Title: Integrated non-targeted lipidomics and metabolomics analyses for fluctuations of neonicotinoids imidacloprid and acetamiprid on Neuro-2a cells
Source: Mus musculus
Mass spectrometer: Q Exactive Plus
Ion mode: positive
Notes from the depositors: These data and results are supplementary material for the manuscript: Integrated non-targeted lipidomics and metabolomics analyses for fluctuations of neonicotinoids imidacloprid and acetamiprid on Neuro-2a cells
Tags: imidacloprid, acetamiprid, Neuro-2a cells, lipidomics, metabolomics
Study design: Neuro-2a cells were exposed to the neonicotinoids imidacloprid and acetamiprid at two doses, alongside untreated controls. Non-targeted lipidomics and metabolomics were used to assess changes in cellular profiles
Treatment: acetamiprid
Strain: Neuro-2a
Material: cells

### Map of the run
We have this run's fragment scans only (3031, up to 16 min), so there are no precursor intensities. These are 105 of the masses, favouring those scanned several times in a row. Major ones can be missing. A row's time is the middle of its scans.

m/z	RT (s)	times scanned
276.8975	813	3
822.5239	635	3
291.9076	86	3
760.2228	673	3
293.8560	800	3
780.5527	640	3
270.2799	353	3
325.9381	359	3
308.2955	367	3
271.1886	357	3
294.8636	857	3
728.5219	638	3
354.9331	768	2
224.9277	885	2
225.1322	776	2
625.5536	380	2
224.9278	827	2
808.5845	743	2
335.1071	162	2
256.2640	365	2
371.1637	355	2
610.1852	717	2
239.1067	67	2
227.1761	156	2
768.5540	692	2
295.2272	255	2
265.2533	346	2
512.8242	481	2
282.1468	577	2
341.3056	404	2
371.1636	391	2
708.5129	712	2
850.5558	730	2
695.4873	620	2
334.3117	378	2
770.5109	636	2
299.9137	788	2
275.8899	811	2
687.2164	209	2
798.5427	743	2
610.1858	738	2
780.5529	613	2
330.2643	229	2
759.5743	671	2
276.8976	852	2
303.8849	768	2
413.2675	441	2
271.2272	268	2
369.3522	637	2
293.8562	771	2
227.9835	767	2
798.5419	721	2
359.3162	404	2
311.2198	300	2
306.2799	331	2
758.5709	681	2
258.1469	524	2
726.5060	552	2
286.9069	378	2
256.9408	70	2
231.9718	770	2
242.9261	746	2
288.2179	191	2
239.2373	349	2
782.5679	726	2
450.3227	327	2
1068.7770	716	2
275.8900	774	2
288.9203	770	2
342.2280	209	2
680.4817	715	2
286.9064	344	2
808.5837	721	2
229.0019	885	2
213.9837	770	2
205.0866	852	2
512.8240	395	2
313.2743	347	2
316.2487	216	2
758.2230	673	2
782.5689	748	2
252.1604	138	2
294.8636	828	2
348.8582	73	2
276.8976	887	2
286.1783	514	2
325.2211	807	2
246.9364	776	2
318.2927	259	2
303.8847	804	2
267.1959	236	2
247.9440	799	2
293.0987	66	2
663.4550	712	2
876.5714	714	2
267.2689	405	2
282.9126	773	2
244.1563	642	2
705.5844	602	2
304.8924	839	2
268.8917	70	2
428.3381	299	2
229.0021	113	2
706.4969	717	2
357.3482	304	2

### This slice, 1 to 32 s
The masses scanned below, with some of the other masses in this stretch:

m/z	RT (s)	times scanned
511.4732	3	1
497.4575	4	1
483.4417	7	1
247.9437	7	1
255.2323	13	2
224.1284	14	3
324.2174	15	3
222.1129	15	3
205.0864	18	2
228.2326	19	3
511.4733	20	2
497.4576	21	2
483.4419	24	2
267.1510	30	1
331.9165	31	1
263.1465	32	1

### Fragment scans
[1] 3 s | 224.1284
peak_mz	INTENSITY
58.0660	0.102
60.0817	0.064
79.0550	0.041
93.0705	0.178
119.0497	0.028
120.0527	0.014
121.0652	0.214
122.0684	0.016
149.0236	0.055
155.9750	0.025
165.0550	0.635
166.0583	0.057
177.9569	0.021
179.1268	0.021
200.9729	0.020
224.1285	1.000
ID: The ion is C12H18NO3+. Confidence 1.00.
Peak assignments: 224.1285 C12H18NO3+ precursor; 165.0550 C9H9O3+ (C3H9N lost); 121.0652 C8H9O+ (C4H9NO2 lost); 119.0497 C8H7O+ (C4H11NO2 lost); 93.0705 C7H9+ (C5H9NO3 lost); 79.0550 C6H7+ (C6H11NO3 lost); 60.0817 C3H10N+ (C9H8O3 lost); 58.0660 C3H8N+ (C9H10O3 lost)

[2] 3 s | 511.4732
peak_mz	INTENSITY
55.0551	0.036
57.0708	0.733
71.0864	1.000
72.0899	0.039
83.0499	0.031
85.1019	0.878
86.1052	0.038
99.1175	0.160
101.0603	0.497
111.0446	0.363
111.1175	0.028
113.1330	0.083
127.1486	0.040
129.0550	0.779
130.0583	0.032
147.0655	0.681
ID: The ion is C32H63O4+. Confidence 0.98. Likely class: Fatty Acyls.
Peak assignments: 147.0655 C6H11O4+; 129.0550 C6H9O3+; 127.1486 C9H19+; 113.1330 C8H17+; 111.0446 C6H7O2+; 101.0603 C5H9O2+; 99.1175 C7H15+; 85.1019 C6H13+; 71.0864 C5H11+; 57.0708 C4H9+

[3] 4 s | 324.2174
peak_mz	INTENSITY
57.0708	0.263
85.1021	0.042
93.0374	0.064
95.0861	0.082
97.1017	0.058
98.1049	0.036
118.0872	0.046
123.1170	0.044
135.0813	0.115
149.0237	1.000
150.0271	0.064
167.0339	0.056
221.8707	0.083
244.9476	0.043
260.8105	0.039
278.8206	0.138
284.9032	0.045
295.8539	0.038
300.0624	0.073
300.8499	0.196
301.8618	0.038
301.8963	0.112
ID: Likely formula C18H26O4 ([M+NH4]+, ion C18H30NO4+). Confidence 0.92. Likely class: Benzene and substituted derivatives.
Peak assignments: 167.0339 C8H7O4+ (C10H23N lost); 149.0237 C8H5O3+; 135.0813 C9H11O+ (C9H19NO3 lost); 123.1170 C9H15+; 97.1017 C7H13+; 95.0861 C7H11+; 85.1021 C6H13+; 57.0708 C4H9+
Structure candidates for C18H26O4 [M+NH4]+, most likely first: Decyl hydrogen phthalate, CCCCCCCCCCOC(=O)c1ccccc1C(=O)O, p=6%; Dipentyl phthalate, CCCCCOC(=O)c1ccccc1C(=O)OCCCCC, p=5%; Monoisodecyl phthalate, CC(C)CCCCCCCOC(=O)c1ccccc1C(=O)O, p=3%; something else, p=86%

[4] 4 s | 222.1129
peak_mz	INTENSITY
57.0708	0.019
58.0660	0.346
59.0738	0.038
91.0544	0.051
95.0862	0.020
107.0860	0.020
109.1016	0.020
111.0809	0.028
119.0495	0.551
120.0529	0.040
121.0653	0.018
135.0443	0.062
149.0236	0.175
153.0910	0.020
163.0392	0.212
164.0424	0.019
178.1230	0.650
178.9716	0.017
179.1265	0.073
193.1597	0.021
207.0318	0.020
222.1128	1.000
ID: The ion is C12H16NO3+. Confidence 1.00.
Peak assignments: 222.1128 C12H16NO3+ precursor; 178.1230 C11H16NO+ (CO2 lost); 163.0392 C9H7O3+ (C3H9N lost); 149.0236 C8H5O3+ (C4H11N lost); 135.0443 C8H7O2+ (C4H9NO lost); 119.0495 C8H7O+ (C4H9NO2 lost); 111.0809 C7H11O+ (C5H5NO2 lost); 91.0544 C7H7+ (C5H9NO3 lost); 58.0660 C3H8N+ (C9H8O3 lost)
Structure candidates for C12H16NO3 [M]+, most likely first: C[N+](C)(C)CC(=O)c1ccc(C(=O)O)cc1 (in silico), p=9%; C[N+](C)(C)C(C(=O)O)C(=O)c1ccccc1 (in silico), p=7%; something else, p=84%

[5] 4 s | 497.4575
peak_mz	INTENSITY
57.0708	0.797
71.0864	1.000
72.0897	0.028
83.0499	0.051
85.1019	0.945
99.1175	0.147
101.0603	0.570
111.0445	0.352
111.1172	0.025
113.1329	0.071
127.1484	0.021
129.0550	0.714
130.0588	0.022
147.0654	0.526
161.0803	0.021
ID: Ion C31H61O4+; neutral C31H60O4, RDBE 2; structure open.
Peak assignments: 147.0654 C6H11O4+; 129.0550 C6H9O3+; 113.1329 C8H17+; 111.0445 C6H7O2+; 101.0603 C5H9O2+; 99.1175 C7H15+; 85.1019 C6H13+; 83.0499 C5H7O+; 71.0864 C5H11+; 57.0708 C4H9+

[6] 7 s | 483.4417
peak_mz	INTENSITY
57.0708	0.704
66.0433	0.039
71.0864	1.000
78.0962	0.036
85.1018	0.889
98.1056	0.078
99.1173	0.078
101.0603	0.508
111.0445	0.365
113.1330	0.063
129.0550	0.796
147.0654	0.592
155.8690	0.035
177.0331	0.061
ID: The ion is C30H59O4+. Confidence 0.98. Likely class: Fatty Acyls.
Peak assignments: 147.0654 C6H11O4+; 129.0550 C6H9O3+; 113.1330 C8H17+; 111.0445 C6H7O2+; 101.0603 C5H9O2+; 99.1173 C7H15+; 85.1018 C6H13+; 71.0864 C5H11+; 57.0708 C4H9+

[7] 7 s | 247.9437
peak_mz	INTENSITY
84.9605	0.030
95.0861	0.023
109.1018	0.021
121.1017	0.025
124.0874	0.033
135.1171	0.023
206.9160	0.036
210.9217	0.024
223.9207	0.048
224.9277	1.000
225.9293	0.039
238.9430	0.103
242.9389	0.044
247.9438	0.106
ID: Likely inorganic or metal-containing ion. Confidence 0.80.

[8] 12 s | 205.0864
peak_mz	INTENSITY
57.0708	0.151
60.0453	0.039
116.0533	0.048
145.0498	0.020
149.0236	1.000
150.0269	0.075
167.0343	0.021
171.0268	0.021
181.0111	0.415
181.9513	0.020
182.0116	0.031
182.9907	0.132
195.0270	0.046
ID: The ion is C12H13O3+. Confidence 0.98.
Peak assignments: 149.0236 C8H5O3+ (C4H8 lost); 57.0708 C4H9+ (C8H4O3 lost)

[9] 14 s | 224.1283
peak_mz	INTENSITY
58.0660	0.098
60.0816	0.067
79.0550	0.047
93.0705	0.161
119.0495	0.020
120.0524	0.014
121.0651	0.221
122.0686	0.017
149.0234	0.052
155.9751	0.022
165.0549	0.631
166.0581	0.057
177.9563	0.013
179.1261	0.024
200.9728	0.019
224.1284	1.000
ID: The ion is C12H18NO3+. Confidence 1.00.
Peak assignments: 224.1284 C12H18NO3+ precursor; 165.0549 C9H9O3+ (C3H9N lost); 121.0651 C8H9O+ (C4H9NO2 lost); 93.0705 C7H9+ (C5H9NO3 lost); 79.0550 C6H7+ (C6H11NO3 lost); 60.0816 C3H10N+ (C9H8O3 lost); 58.0660 C3H8N+ (C9H10O3 lost)

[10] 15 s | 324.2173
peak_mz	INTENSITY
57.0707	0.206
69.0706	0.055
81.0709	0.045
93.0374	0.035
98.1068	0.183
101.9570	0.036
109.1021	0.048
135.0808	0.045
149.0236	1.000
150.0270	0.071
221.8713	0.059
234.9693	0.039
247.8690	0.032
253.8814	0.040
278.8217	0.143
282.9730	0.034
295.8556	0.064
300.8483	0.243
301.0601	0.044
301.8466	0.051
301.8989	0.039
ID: Likely formula C18H26O4 ([M+NH4]+, ion C18H30NO4+). Confidence 0.94. Likely class: Benzene and substituted derivatives.
Peak assignments: 149.0236 C8H5O3+; 135.0808 C9H11O+ (C9H19NO3 lost); 109.1021 C8H13+; 81.0709 C6H9+; 69.0706 C5H9+; 57.0707 C4H9+
Structure candidates for C18H26O4 [M+NH4]+, most likely first: Decyl hydrogen phthalate, CCCCCCCCCCOC(=O)c1ccccc1C(=O)O, p=6%; Dipentyl phthalate, CCCCCOC(=O)c1ccccc1C(=O)OCCCCC, p=5%; Monoisodecyl phthalate, CC(C)CCCCCCCOC(=O)c1ccccc1C(=O)O, p=3%; something else, p=86%

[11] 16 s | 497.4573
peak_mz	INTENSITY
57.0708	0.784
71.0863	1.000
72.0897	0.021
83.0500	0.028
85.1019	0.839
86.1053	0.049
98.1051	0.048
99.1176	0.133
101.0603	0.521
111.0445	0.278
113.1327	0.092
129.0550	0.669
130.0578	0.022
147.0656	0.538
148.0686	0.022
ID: Ion C31H61O4+; neutral C31H60O4, RDBE 2; structure open.
Peak assignments: 147.0656 C6H11O4+; 129.0550 C6H9O3+; 113.1327 C8H17+; 111.0445 C6H7O2+; 101.0603 C5H9O2+; 99.1176 C7H15+; 85.1019 C6H13+; 71.0863 C5H11+; 57.0708 C4H9+

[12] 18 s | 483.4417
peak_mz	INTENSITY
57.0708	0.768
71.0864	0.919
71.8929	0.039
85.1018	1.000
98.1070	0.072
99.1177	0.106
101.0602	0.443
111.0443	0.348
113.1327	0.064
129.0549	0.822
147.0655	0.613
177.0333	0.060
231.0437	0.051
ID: The ion is C30H59O4+. Confidence 0.98. Likely class: Fatty Acyls.
Peak assignments: 147.0655 C6H11O4+; 129.0549 C6H9O3+; 113.1327 C8H17+; 111.0443 C6H7O2+; 101.0602 C5H9O2+; 99.1177 C7H15+; 85.1018 C6H13+; 71.0864 C5H11+; 57.0708 C4H9+

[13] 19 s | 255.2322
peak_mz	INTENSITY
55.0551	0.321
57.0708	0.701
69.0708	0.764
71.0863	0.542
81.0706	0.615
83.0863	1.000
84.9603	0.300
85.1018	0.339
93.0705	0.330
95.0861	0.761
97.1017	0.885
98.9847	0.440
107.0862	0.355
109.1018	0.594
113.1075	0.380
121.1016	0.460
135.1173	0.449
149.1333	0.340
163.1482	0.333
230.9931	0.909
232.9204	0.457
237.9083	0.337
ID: The ion is C16H31O2+. Confidence 1.00. Likely class: Fatty Acyls. Possibly formed in the source.
Peak assignments: 135.1173 C10H15+; 121.1016 C9H13+; 109.1018 C8H13+ (C8H18O2 lost); 107.0862 C8H11+; 97.1017 C7H13+ (C9H18O2 lost); 95.0861 C7H11+ (C9H20O2 lost); 93.0705 C7H9+; 85.1018 C6H13+ (C10H18O2 lost); 83.0863 C6H11+ (C10H20O2 lost); 81.0706 C6H9+ (C10H22O2 lost); 71.0863 C5H11+ (C11H20O2 lost); 69.0708 C5H9+ (C11H22O2 lost); 57.0708 C4H9+ (C12H22O2 lost); 55.0551 C4H7+

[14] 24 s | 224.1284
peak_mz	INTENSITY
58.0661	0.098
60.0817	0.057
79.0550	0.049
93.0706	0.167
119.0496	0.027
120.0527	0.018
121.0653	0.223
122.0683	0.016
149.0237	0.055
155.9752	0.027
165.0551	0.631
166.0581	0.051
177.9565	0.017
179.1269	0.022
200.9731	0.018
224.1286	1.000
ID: The ion is C12H18NO3+. Confidence 1.00.
Peak assignments: 224.1286 C12H18NO3+ precursor; 165.0551 C9H9O3+ (C3H9N lost); 121.0653 C8H9O+ (C4H9NO2 lost); 119.0496 C8H7O+ (C4H11NO2 lost); 93.0706 C7H9+ (C5H9NO3 lost); 79.0550 C6H7+ (C6H11NO3 lost); 60.0817 C3H10N+ (C9H8O3 lost); 58.0661 C3H8N+ (C9H10O3 lost)

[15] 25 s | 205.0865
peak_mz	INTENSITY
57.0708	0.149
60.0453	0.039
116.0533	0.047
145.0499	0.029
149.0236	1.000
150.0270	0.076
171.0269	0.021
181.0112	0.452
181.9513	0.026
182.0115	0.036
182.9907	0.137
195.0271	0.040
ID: The ion is C12H13O3+. Confidence 0.98.
Peak assignments: 149.0236 C8H5O3+ (C4H8 lost); 57.0708 C4H9+ (C8H4O3 lost)
Structure candidates for C12H14O4 [M+H-H2O]+, most likely first: Diethyl phthalate, CCOC(=O)c1ccccc1C(=O)OCC, p=13%; Monobutyl phthalate, CCCCOC(=O)c1ccccc1C(=O)O, p=11%; something else, p=76%

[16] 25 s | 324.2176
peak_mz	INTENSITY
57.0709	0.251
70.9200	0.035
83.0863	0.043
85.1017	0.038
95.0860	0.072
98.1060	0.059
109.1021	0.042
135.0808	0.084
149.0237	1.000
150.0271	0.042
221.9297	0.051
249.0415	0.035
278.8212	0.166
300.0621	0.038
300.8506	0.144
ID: Likely formula C18H26O4 ([M+NH4]+, ion C18H30NO4+). Confidence 0.93. Likely class: Benzene and substituted derivatives.
Peak assignments: 149.0237 C8H5O3+; 135.0808 C9H11O+ (C9H19NO3 lost); 109.1021 C8H13+; 95.0860 C7H11+; 83.0863 C6H11+; 57.0709 C4H9+
Structure candidates for C18H26O4 [M+NH4]+, most likely first: Decyl hydrogen phthalate, CCCCCCCCCCOC(=O)c1ccccc1C(=O)O, p=6%; Dipentyl phthalate, CCCCCOC(=O)c1ccccc1C(=O)OCCCCC, p=5%; Monoisodecyl phthalate, CC(C)CCCCCCCOC(=O)c1ccccc1C(=O)O, p=3%; something else, p=86%

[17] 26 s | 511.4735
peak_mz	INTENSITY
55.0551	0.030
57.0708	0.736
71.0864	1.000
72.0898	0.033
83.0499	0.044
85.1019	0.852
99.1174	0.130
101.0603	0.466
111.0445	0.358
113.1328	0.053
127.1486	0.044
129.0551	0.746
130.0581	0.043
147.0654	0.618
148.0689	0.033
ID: The ion is C32H63O4+. Confidence 0.98. Likely class: Fatty Acyls.
Peak assignments: 147.0654 C6H11O4+; 129.0551 C6H9O3+; 127.1486 C9H19+; 113.1328 C8H17+; 111.0445 C6H7O2+; 101.0603 C5H9O2+; 99.1174 C7H15+; 85.1019 C6H13+; 83.0499 C5H7O+; 71.0864 C5H11+; 57.0708 C4H9+

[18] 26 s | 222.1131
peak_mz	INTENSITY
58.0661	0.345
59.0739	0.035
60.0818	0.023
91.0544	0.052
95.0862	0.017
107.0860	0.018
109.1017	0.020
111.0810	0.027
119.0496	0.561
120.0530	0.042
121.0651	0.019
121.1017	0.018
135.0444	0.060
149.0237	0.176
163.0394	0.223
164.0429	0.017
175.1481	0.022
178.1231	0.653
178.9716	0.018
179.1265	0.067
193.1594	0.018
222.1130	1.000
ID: The ion is C12H16NO3+. Confidence 1.00.
Peak assignments: 222.1130 C12H16NO3+ precursor; 178.1231 C11H16NO+ (CO2 lost); 163.0394 C9H7O3+ (C3H9N lost); 149.0237 C8H5O3+ (C4H11N lost); 135.0444 C8H7O2+ (C4H9NO lost); 119.0496 C8H7O+ (C4H9NO2 lost); 111.0810 C7H11O+ (C5H5NO2 lost); 91.0544 C7H7+ (C5H9NO3 lost); 58.0661 C3H8N+ (C9H8O3 lost)
Structure candidates for C12H16NO3 [M]+, most likely first: C[N+](C)(C)CC(=O)c1ccc(C(=O)O)cc1 (in silico), p=9%; C[N+](C)(C)C(C(=O)O)C(=O)c1ccccc1 (in silico), p=7%; something else, p=84%

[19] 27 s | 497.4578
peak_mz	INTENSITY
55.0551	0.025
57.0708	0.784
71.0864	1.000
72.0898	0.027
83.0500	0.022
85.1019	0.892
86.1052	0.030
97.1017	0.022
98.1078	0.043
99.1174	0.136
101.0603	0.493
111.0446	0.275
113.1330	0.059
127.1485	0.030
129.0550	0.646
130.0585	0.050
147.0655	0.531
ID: Formula C31H60O4 ([M+H]+), rings plus double bonds: 2. No structure assigned.
Peak assignments: 147.0655 C6H11O4+; 129.0550 C6H9O3+; 113.1330 C8H17+; 111.0446 C6H7O2+; 101.0603 C5H9O2+; 99.1174 C7H15+; 85.1019 C6H13+; 71.0864 C5H11+; 57.0708 C4H9+

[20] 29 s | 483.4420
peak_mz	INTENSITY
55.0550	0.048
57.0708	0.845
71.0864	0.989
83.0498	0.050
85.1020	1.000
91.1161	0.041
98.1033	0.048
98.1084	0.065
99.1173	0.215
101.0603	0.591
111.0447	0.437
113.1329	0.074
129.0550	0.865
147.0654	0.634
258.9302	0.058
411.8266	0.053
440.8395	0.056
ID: Likely formula C30H58O4 ([M+H]+, ion C30H59O4+). Confidence 0.97. Likely class: Fatty Acyls.
Peak assignments: 147.0654 C6H11O4+; 129.0550 C6H9O3+; 113.1329 C8H17+; 111.0447 C6H7O2+; 101.0603 C5H9O2+; 99.1173 C7H15+; 85.1020 C6H13+; 83.0498 C5H7O+; 71.0864 C5H11+; 57.0708 C4H9+; 55.0550 C4H7+
Structure candidates for C30H58O4 [M+H]+, most likely first: bis(10-methylundecyl) hexanedioate, CC(C)CCCCCCCCCOC(=O)CCCCC(=O)OCCCCCCCCCC(C)C, p=24%; didodecyl hexanedioate, CCCCCCCCCCCCOC(=O)CCCCC(=O)OCCCCCCCCCCCC, p=9%; bis(2-ethyldecyl) hexanedioate, CCCCCCCCC(CC)COC(=O)CCCCC(=O)OCC(CC)CCCCCCCC, p=5%; bis(2-butyloctyl) hexanedioate, CCCCCCC(CCCC)COC(=O)CCCCC(=O)OCC(CCCC)CCCCCC, p=4%; something else, p=58%

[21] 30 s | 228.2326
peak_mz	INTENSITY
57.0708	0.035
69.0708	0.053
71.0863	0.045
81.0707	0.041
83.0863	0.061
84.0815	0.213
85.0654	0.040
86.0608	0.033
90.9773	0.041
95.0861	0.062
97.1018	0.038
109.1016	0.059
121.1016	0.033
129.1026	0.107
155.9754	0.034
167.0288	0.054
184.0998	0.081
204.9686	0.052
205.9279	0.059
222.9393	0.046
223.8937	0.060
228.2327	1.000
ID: The ion is C14H30NO+. Confidence 0.93.
Peak assignments: 228.2327 C14H30NO+ precursor; 121.1016 C9H13+; 109.1016 C8H13+; 97.1018 C7H13+ (C7H17NO lost); 95.0861 C7H11+; 85.0654 C5H9O+ (C9H21N lost); 83.0863 C6H11+ (C8H19NO lost); 81.0707 C6H9+; 71.0863 C5H11+ (C9H19NO lost); 69.0708 C5H9+ (C9H21NO lost); 57.0708 C4H9+ (C10H21NO lost)

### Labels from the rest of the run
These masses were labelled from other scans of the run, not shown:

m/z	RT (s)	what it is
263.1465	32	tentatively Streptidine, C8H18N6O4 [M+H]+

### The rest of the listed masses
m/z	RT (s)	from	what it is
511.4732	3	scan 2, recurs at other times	C32H63O4+ (perhaps background, or a peak's tail)
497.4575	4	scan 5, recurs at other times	C31H61O4+ (perhaps background, or a peak's tail)
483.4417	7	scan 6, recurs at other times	C30H59O4+ (perhaps background, or a peak's tail)
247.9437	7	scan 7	probably an inorganic or metal-containing ion
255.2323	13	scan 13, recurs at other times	C16H31O2+ (perhaps background, or a peak's tail)
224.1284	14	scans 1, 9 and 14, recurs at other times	C12H18NO3+ (perhaps background, or a peak's tail)
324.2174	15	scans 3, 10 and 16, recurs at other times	probably C18H26O4 [M+NH4]+ (perhaps background, or a peak's tail)
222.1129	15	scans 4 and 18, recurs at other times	C12H16NO3+ (perhaps background, or a peak's tail)
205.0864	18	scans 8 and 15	C12H13O3+
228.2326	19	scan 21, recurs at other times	C14H30NO+ (perhaps background, or a peak's tail)
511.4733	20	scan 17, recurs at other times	C32H63O4+ (perhaps background, or a peak's tail)
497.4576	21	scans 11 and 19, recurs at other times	probably C31H60O4 [M+H]+ (perhaps background, or a peak's tail)
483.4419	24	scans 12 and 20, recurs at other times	probably C30H58O4 [M+H]+ (perhaps background, or a peak's tail)
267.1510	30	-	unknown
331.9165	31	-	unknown